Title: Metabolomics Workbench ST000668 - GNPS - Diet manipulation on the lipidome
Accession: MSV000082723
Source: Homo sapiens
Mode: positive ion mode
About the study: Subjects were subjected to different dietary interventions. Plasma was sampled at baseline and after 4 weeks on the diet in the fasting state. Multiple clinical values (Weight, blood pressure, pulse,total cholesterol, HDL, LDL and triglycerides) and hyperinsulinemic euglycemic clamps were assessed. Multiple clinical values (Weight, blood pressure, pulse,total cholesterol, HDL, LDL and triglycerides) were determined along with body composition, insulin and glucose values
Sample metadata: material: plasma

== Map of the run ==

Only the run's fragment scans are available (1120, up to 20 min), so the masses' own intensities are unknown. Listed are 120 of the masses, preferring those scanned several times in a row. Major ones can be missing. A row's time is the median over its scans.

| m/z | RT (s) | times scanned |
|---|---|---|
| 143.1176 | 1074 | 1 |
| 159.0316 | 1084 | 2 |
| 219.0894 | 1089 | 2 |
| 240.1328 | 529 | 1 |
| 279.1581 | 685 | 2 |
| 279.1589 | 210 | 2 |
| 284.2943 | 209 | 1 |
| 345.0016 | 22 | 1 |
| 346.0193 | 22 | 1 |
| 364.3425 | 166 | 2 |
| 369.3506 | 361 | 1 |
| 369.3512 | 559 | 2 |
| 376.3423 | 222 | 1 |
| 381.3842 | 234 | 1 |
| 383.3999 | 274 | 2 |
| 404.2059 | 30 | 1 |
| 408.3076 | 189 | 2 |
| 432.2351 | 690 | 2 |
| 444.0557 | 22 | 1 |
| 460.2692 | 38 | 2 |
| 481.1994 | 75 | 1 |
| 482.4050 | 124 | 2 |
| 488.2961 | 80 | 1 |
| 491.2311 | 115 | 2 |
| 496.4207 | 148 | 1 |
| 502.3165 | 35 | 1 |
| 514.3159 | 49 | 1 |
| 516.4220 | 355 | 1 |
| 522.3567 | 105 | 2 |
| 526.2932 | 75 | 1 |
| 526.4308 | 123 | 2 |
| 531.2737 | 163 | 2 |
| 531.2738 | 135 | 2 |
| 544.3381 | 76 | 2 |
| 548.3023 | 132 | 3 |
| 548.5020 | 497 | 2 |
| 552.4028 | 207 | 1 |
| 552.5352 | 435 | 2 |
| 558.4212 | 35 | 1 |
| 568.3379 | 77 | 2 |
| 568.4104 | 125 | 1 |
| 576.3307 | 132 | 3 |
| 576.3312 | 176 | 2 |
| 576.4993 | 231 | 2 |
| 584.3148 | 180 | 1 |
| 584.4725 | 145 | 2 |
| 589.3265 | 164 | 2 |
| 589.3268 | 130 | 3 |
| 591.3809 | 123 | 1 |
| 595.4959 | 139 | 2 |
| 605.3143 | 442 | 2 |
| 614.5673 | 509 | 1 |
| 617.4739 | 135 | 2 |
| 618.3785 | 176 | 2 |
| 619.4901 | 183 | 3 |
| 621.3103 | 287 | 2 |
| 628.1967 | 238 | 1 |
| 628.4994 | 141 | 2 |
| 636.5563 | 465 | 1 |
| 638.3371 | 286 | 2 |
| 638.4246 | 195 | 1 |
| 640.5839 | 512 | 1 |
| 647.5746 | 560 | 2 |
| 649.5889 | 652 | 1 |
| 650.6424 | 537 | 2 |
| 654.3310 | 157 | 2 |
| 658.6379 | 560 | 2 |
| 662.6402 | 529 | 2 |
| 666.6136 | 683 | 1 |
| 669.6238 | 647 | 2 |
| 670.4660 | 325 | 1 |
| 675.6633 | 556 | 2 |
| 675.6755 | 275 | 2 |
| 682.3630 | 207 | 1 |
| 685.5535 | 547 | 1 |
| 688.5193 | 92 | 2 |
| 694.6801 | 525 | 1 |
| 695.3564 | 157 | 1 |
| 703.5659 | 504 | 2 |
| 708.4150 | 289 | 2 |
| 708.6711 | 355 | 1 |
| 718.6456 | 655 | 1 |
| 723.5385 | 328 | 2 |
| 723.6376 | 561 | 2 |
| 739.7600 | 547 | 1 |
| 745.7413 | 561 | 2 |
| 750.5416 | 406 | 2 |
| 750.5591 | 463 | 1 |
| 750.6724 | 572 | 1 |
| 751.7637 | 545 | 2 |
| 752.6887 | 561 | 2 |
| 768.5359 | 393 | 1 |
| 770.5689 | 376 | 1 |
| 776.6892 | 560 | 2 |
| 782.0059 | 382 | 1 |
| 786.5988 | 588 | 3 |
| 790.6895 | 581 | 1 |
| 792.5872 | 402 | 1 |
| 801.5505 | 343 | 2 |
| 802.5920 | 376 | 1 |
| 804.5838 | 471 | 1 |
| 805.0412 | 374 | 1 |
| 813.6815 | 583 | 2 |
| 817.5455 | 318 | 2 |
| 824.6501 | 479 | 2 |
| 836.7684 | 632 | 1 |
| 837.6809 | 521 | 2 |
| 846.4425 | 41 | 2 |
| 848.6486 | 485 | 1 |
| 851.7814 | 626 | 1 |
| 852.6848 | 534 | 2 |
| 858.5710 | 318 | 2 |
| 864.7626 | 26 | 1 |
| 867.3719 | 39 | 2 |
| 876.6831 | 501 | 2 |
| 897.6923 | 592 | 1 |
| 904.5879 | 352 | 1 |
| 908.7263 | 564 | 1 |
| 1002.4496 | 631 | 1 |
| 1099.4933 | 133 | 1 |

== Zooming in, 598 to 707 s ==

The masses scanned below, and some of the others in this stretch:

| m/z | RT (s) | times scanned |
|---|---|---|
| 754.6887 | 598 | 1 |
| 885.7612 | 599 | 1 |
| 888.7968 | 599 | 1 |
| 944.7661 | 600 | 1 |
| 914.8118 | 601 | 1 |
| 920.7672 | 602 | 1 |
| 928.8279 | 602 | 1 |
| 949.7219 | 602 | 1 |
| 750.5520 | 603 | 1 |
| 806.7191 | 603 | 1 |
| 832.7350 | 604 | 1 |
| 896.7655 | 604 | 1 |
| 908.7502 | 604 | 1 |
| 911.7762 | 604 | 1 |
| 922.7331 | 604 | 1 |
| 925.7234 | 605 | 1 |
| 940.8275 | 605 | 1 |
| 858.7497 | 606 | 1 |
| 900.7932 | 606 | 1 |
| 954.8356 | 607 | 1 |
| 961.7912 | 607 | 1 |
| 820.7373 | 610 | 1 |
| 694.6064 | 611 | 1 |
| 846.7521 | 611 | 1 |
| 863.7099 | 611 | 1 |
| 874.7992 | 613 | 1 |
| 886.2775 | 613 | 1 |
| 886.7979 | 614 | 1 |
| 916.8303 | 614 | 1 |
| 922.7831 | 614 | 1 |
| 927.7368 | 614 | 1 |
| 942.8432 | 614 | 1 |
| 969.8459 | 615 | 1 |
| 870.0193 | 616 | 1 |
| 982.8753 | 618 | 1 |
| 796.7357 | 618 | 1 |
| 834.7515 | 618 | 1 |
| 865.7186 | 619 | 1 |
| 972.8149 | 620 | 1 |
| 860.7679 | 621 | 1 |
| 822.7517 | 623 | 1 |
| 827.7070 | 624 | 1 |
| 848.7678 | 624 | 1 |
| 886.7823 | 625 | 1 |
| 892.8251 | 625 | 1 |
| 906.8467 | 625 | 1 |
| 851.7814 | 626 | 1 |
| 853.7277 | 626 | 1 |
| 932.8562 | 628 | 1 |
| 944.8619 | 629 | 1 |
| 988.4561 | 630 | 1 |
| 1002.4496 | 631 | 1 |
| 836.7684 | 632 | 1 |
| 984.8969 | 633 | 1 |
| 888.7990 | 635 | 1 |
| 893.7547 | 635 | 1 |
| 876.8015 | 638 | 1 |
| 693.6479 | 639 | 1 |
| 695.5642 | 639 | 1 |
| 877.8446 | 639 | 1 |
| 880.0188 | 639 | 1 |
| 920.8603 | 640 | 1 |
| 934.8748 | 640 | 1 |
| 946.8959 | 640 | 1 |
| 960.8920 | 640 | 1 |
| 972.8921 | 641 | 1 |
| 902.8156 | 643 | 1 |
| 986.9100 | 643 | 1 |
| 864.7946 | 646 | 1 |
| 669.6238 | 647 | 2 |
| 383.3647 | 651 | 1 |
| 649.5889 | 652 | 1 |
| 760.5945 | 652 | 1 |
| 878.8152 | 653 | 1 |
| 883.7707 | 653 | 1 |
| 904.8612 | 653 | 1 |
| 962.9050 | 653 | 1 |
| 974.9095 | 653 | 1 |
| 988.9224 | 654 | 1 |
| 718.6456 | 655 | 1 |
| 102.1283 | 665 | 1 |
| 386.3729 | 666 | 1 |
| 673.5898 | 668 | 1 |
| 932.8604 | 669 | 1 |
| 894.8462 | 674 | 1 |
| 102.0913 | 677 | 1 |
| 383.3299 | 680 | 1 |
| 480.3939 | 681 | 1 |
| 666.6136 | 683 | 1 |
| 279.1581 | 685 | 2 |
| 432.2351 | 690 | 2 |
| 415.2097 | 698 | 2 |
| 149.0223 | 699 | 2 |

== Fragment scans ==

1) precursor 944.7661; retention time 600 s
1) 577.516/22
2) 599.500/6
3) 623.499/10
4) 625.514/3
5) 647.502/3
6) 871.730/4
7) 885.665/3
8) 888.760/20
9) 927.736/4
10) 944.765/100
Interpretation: Lipid: TG 58:10 (C61H98O6, [M+NH4]+).
Annotated peaks: 944.765 precursor; 647.502 C43H67O4+; 623.499 C41H67O4+; 599.500 C39H67O4+; 577.516 C37H69O4+

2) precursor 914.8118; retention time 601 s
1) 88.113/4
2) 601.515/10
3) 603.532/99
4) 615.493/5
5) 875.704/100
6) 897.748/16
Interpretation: Best ion formula, uncertain: C58H108NO6+.

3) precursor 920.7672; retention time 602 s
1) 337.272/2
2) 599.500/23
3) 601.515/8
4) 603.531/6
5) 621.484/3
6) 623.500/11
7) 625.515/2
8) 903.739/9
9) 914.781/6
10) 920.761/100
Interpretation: [M+NH4]+ of TG 56:8, C59H98O6 (rule-based lipid annotation).
Annotated peaks: 920.761 precursor; 903.739 C59H99O6+ (NH3 lost); 625.515 C41H69O4+; 623.500 C41H67O4+; 621.484 C41H65O4+; 603.531 C39H71O4+; 601.515 C39H69O4+; 599.500 C39H67O4+; 337.272 C21H37O3+

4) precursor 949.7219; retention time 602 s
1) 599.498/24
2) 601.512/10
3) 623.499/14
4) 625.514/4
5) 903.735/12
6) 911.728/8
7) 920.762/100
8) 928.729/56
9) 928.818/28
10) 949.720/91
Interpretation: Comes out with scan 1, and the two masses fit one molecule, C61H98O6, as [M+NH4]+ there and [M+Na]+ here. So this ion is probably C61H98NaO6+.

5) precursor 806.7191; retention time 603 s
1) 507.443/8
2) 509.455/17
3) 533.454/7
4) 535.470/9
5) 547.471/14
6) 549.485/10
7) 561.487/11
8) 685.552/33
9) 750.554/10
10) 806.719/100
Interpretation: [M+NH4]+ of TG 47:2, C50H92O6 (rule-based lipid annotation).
Annotated peaks: 806.719 precursor; 561.487 C36H65O4+; 549.485 C35H65O4+; 547.471 C35H63O4+; 535.470 C34H63O4+; 533.454 C34H61O4+; 509.455 C32H61O4+; 507.443 C32H59O4+

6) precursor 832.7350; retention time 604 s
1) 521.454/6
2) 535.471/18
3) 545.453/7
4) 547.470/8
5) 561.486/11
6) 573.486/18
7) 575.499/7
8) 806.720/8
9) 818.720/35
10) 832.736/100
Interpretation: Composition C52H98NO6+; not identified further. Likely class: Glycerolipids.
Annotated peaks: 832.736 precursor; 818.720 C51H96NO6+ (CH2 lost); 806.720 C50H96NO6+ (C2H2 lost); 573.486 C37H65O4+; 561.486 C36H65O4+; 547.470 C35H63O4+; 545.453 C35H61O4+; 535.471 C34H63O4+; 521.454 C33H61O4+

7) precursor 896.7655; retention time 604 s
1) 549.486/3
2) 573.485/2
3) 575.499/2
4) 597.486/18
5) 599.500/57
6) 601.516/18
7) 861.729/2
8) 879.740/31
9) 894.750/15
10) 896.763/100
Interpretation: Composition C57H102NO6+; not identified further. Likely class: Glycerolipids.
Annotated peaks: 896.763 precursor; 879.740 C57H99O6+ (NH3 lost); 861.729 C57H97O5+ (H2O + NH3 lost); 601.516 C39H69O4+; 599.500 C39H67O4+; 597.486 C39H65O4+; 575.499 C37H67O4+; 573.485 C37H65O4+; 549.486 C35H65O4+

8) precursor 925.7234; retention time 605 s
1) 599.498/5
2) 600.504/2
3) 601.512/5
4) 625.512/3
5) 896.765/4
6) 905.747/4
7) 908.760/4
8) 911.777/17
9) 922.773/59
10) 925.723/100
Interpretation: Comes out with scan 3, and together they fit one molecule, C59H98O6, as [M+NH4]+ there and [M+Na]+ here. The ion is then C59H98NaO6+.

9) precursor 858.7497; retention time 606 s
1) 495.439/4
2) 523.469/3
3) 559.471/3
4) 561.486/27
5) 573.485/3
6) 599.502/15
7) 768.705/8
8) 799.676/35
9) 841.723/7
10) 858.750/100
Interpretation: Best ion formula, uncertain: C54H100NO6+. Likely class: Glycerolipids. A better scan would help confirm this.
Annotated peaks: 858.750 precursor; 841.723 C54H97O6+ (NH3 lost); 799.676 C51H91O6+ (C3H9N lost); 768.705 C47H94NO6+ (C7H6 lost); 599.502 C39H67O4+; 573.485 C37H65O4+; 561.486 C36H65O4+; 559.471 C36H63O4+; 523.469 C33H63O4+; 495.439 C31H59O4+

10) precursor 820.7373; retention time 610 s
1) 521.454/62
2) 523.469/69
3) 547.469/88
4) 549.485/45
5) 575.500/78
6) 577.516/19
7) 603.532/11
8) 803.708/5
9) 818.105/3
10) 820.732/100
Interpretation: Level 3: TG 48:2 | C51H94O6 | [M+NH4]+.
Annotated peaks: 820.732 precursor; 803.708 C51H95O6+ (NH3 lost); 603.532 C39H71O4+; 577.516 C37H69O4+; 575.500 C37H67O4+; 549.485 C35H65O4+; 547.469 C35H63O4+; 523.469 C33H63O4+; 521.454 C33H61O4+

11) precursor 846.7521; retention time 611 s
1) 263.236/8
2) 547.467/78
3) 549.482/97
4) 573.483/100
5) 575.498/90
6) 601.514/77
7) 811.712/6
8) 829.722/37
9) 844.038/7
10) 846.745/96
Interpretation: Level 3: TG 50:3 | C53H96O6 | [M+NH4]+.
Annotated peaks: 846.745 precursor; 829.722 C53H97O6+ (NH3 lost); 811.712 C53H95O5+ (H2O + NH3 lost); 263.236 C18H31O+

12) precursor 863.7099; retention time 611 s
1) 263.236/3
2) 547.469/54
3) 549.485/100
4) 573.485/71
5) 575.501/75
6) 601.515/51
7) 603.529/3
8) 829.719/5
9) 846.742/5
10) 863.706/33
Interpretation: Best ion formula, uncertain: C54H96NaO6+.

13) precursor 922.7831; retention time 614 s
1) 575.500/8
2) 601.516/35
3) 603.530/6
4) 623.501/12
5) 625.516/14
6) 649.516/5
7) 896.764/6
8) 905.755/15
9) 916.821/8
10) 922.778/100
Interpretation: Lipid: TG 56:7 (C59H100O6, [M+NH4]+).
Annotated peaks: 922.778 precursor; 905.755 C59H101O6+ (NH3 lost); 896.764 C57H102NO6+ (C2H2 lost); 649.516 C43H69O4+; 625.516 C41H69O4+; 623.501 C41H67O4+; 603.530 C39H71O4+; 601.516 C39H69O4+; 575.500 C37H67O4+

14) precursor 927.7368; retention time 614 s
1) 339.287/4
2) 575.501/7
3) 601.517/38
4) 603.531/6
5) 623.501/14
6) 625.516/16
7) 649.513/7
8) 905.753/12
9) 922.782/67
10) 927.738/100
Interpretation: Elutes with scan 13, and the two masses fit one molecule, C59H100O6, as [M+NH4]+ there and [M+Na]+ here. That would make the ion C59H100NaO6+.
Annotated peaks: 927.738 precursor; 649.513 C41H70NaO4+

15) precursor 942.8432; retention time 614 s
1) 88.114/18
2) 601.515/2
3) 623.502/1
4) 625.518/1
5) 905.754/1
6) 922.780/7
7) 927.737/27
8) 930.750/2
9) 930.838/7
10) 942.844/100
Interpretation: Best ion formula, uncertain: C60H112NO6+. A better scan would help confirm this.

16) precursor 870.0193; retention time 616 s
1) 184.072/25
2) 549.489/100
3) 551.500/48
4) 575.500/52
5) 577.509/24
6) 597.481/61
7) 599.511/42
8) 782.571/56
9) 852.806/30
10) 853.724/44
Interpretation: Formula: undetermined. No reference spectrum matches.

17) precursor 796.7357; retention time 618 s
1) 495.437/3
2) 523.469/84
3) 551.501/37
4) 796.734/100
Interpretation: Lipid: TG 46:0 (C49H94O6, [M+NH4]+).
Annotated peaks: 796.734 precursor; 551.501 C35H67O4+; 523.469 C33H63O4+

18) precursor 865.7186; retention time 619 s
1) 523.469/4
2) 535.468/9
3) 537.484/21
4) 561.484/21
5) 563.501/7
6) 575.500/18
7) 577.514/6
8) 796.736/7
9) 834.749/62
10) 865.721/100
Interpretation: Best ion formula, uncertain: C54H98NaO6+. Another ion of the same compound would help confirm this.
Annotated peaks: 865.721 precursor; 577.514 C35H70NaO4+; 535.468 C32H64NaO4+

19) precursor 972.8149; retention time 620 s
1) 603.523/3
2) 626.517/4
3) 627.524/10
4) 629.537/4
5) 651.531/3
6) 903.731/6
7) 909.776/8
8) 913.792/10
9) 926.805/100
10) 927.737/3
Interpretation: Best ion formula, uncertain: C58H111NNaO8+. Another ion of the same compound would help confirm this.

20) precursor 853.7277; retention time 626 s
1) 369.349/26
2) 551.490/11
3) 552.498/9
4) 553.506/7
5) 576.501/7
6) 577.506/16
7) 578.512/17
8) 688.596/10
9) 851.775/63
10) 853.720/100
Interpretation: Composition C53H98NaO6+; not identified further. Another ion of the same compound would help confirm this.

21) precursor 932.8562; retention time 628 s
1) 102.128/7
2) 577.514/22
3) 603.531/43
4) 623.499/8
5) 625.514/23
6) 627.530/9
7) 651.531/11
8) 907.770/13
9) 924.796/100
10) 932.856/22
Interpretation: Composition C59H114NO6+; not identified further. Some main peaks are unassigned, so the spectrum may be mixed.

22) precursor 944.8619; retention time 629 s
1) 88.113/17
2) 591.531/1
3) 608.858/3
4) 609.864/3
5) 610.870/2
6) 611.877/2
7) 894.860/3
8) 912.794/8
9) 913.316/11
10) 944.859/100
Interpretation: Best ion formula, uncertain: C60H114NO6+.

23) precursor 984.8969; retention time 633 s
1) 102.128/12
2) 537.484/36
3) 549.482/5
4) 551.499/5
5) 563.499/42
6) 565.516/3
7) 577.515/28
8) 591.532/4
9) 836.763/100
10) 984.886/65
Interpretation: Best ion formula, uncertain: C63H118NO6+.
Annotated peaks: 984.886 precursor; 836.763 C56H100O4+•; 591.532 C38H71O4+; 577.515 C37H69O4+; 563.499 C36H67O4+; 551.499 C35H67O4+

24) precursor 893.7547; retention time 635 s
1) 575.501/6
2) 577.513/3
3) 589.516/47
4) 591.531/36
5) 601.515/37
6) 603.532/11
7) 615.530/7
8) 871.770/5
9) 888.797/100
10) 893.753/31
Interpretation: Composition C56H102NaO6+; not identified further. Likely class: Glycerolipids. Another ion of the same compound would help confirm this.
Annotated peaks: 893.753 precursor; 615.530 C38H72NaO4+

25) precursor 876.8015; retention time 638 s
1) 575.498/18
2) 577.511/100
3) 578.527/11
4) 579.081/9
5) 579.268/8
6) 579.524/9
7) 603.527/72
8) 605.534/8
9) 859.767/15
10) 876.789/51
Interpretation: Best ion formula, uncertain: C55H106NO6+. Another ion of the same compound would help confirm this.

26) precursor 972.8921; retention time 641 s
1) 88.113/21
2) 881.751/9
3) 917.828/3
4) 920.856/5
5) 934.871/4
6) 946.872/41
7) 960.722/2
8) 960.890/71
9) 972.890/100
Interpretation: Best ion formula, uncertain: C62H118NO6+. Likely class: Glycerolipids.

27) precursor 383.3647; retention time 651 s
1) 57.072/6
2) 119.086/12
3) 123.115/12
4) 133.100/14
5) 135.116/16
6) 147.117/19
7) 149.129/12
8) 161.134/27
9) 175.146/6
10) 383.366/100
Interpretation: Best ion formula, uncertain: C28H47+. A better scan would help confirm this.

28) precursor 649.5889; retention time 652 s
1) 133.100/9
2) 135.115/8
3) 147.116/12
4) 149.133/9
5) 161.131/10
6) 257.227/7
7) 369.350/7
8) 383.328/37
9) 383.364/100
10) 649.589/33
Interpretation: Likely formula C45H76O2 ([M+H]+, ion C45H77O2+). Likely class: Steroids and steroid derivatives.
Structure candidates for C45H76O2 [M+H]+, most likely first: CCCCC=CCC=CCCCCCCCC(=O)OC1CCC2(C)C(=CCC3C2CCC2(C)C(C(C)CCC(C)C(C)C)CCC32)C1 (in silico) (0.12); something else (0.88)
Annotated peaks: 649.589 precursor; 383.364 C28H47+; 369.350 C27H45+; 257.227 C19H29+; 161.131 C12H17+; 149.133 C11H17+; 147.116 C11H15+; 133.100 C10H13+

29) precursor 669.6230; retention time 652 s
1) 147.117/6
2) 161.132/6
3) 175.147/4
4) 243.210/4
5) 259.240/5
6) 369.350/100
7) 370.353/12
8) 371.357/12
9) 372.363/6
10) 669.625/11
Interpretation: By mass alone: 161.132 C12H17+, 147.117 C11H15+. Formula: undetermined. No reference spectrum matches.

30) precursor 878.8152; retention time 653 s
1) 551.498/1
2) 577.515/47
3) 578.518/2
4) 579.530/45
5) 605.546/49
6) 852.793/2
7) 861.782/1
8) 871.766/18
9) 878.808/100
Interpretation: Level 3: TG 52:1 | C55H104O6 | [M+NH4]+.

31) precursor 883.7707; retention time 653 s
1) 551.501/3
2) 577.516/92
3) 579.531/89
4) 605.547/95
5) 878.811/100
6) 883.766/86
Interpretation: Appears at about the same time as scan 30, and together they fit one molecule, C55H104O6, as [M+NH4]+ there and [M+Na]+ here. That would make the ion C55H104NaO6+.

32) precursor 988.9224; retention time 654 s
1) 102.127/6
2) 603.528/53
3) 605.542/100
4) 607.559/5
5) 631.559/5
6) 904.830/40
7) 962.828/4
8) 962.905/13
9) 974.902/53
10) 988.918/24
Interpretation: Composition C63H122NO6+; not identified further. A better scan would help confirm this.

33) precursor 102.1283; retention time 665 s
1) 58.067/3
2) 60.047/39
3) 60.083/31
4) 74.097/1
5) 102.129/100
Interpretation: Best ion formula, uncertain: C6H16N+.

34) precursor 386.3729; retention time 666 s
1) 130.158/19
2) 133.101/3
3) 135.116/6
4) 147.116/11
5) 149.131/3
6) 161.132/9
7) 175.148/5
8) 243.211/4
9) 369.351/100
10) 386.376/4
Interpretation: By mass alone: 161.132 C12H17+, 147.116 C11H15+, 135.116 C10H15+, 130.158 C8H20N+. Formula: undetermined. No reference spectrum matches.

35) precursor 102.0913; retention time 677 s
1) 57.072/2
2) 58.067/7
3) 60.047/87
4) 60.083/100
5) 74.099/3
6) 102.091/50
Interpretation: Best ion formula, uncertain: C5H12NO+.

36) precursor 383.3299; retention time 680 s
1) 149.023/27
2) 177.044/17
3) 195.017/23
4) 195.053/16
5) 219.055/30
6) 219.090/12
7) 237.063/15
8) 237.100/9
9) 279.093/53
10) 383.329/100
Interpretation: Best ion formula, uncertain: C27H43O+. A better scan would help confirm this. Some main peaks are unassigned, so the spectrum may be mixed.

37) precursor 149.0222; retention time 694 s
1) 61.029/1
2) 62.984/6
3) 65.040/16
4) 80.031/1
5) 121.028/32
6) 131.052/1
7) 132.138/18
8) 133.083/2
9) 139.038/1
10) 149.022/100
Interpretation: Best ion formula, uncertain: C8H5O3+. May be an in-source fragment.

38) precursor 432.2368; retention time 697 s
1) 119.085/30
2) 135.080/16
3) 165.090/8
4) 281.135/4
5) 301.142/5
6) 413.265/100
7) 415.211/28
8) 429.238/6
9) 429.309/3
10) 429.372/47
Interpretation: Precursor loses NH3 to 415.211. By mass alone: 119.085 C9H11+. Formula: undetermined. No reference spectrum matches.

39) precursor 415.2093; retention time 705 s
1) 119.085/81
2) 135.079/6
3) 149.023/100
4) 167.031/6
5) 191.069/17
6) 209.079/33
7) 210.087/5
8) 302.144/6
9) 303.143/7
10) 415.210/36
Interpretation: Best ion formula, uncertain: C22H32NaO6+.
Annotated peaks: 415.210 precursor; 209.079 C11H13O4+; 191.069 C11H11O3+; 167.031 C6H8NaO4+; 149.023 C8H5O3+; 135.079 C9H11O+; 119.085 C9H11+

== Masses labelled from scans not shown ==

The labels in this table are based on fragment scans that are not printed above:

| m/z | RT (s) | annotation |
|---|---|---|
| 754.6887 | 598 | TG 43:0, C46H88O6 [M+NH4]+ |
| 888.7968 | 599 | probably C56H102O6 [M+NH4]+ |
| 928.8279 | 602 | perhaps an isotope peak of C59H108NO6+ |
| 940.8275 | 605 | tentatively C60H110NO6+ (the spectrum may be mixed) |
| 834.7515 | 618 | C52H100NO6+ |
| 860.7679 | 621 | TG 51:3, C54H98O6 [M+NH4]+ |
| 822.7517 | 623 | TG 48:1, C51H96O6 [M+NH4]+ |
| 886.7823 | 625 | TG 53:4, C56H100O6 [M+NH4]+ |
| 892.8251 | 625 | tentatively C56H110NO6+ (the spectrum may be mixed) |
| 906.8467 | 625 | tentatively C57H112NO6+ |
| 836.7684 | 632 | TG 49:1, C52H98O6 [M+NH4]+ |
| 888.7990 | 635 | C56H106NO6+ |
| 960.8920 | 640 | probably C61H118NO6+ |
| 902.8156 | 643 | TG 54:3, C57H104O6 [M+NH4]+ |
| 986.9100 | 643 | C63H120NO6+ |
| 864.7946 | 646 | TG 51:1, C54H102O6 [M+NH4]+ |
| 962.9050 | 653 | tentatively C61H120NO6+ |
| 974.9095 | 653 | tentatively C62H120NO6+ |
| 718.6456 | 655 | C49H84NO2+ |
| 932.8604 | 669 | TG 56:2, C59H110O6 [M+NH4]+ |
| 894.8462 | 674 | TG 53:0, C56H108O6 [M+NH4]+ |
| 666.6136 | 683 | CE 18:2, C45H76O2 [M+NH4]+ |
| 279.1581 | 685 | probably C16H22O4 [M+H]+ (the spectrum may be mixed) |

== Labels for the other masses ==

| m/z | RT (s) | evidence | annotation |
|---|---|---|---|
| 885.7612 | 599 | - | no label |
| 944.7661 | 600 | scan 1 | TG 58:10, C61H98O6 [M+NH4]+ |
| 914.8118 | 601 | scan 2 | tentatively C58H108NO6+ |
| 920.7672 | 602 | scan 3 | TG 56:8, C59H98O6 [M+NH4]+ |
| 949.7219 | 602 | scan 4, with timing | probably [M+Na]+ of the molecule that gives 944.7661 (TG 58:10) |
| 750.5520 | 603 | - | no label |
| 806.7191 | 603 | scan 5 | TG 47:2, C50H92O6 [M+NH4]+ |
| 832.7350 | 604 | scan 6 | C52H98NO6+ |
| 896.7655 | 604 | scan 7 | C57H102NO6+ |
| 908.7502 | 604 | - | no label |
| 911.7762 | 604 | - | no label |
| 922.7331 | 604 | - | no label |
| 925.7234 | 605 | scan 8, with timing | probably [M+Na]+ of the molecule that gives 920.7672 (TG 56:8) |
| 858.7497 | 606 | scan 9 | tentatively C54H100NO6+ |
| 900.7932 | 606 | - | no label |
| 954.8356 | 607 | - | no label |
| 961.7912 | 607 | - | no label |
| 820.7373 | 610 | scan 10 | TG 48:2, C51H94O6 [M+NH4]+ |
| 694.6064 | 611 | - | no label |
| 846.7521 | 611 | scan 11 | TG 50:3, C53H96O6 [M+NH4]+ |
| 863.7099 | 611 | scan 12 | tentatively C54H96NaO6+ |
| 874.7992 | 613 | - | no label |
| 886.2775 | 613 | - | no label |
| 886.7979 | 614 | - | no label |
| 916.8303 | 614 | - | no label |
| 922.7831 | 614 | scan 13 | TG 56:7, C59H100O6 [M+NH4]+ |
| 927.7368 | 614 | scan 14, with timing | probably [M+Na]+ of the molecule that gives 922.7831 (TG 56:7) |
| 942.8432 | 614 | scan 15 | tentatively C60H112NO6+ |
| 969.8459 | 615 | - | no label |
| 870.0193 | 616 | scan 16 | no label |
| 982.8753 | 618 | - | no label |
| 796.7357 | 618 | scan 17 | TG 46:0, C49H94O6 [M+NH4]+ |
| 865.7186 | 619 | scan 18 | tentatively C54H98NaO6+ |
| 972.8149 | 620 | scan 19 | tentatively C58H111NNaO8+ |
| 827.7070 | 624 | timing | probably [M+Na]+ of the molecule that gives 822.7517 (TG 48:1) |
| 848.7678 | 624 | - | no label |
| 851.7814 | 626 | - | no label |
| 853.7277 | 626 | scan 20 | probably C53H98NaO6+ |
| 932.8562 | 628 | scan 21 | probably C59H114NO6+ (the spectrum may be mixed) |
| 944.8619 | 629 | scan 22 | tentatively C60H114NO6+ |
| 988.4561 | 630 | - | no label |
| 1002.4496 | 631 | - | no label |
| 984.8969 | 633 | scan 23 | tentatively C63H118NO6+ |
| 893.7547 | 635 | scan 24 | probably C56H102NaO6+ |
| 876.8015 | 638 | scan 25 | tentatively C55H106NO6+ |
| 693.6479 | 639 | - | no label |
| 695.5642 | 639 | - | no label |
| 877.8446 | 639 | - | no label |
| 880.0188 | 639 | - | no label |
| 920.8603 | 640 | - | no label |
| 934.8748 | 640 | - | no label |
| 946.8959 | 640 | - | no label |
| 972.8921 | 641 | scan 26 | tentatively C62H118NO6+ |
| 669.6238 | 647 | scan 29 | no label |
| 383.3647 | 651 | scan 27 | tentatively C28H47+ |
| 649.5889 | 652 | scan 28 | probably C45H76O2 [M+H]+ |
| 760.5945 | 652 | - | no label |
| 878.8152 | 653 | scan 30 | TG 52:1, C55H104O6 [M+NH4]+ |
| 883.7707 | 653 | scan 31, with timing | probably [M+Na]+ of the molecule that gives 878.8152 (TG 52:1) |
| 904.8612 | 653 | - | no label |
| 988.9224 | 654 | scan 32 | probably C63H122NO6+ |
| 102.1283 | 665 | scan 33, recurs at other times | tentatively C6H16N+ (perhaps background, or a peak's tail) |
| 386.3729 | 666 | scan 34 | no label |
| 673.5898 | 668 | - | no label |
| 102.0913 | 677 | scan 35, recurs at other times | tentatively C5H12NO+ (perhaps background, or a peak's tail) |
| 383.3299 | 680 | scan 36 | tentatively C27H43O+ (the spectrum may be mixed) |
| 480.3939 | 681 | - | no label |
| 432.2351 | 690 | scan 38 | no label |
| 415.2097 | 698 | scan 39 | tentatively C22H32NaO6+ |
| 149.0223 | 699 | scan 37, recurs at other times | tentatively C8H5O3+ (perhaps background, or a peak's tail) |

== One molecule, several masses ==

- At 600 s, 2 masses probably come from one molecule, TG 58:10 (C61H98O6): 944.7661 [M+NH4]+ and 949.7219 [M+Na]+.
- At 602 s, 2 masses probably come from one molecule, TG 56:8 (C59H98O6): 920.7672 [M+NH4]+ and 925.7234 [M+Na]+.
- At 614 s, 2 masses probably come from one molecule, TG 56:7 (C59H100O6): 922.7831 [M+NH4]+ and 927.7368 [M+Na]+.
- At 623 s, 2 masses probably come from one molecule, TG 48:1 (C51H96O6): 822.7517 [M+NH4]+ and 827.7070 [M+Na]+.
- At 653 s, 2 masses probably come from one molecule, TG 52:1 (C55H104O6): 878.8152 [M+NH4]+ and 883.7707 [M+Na]+.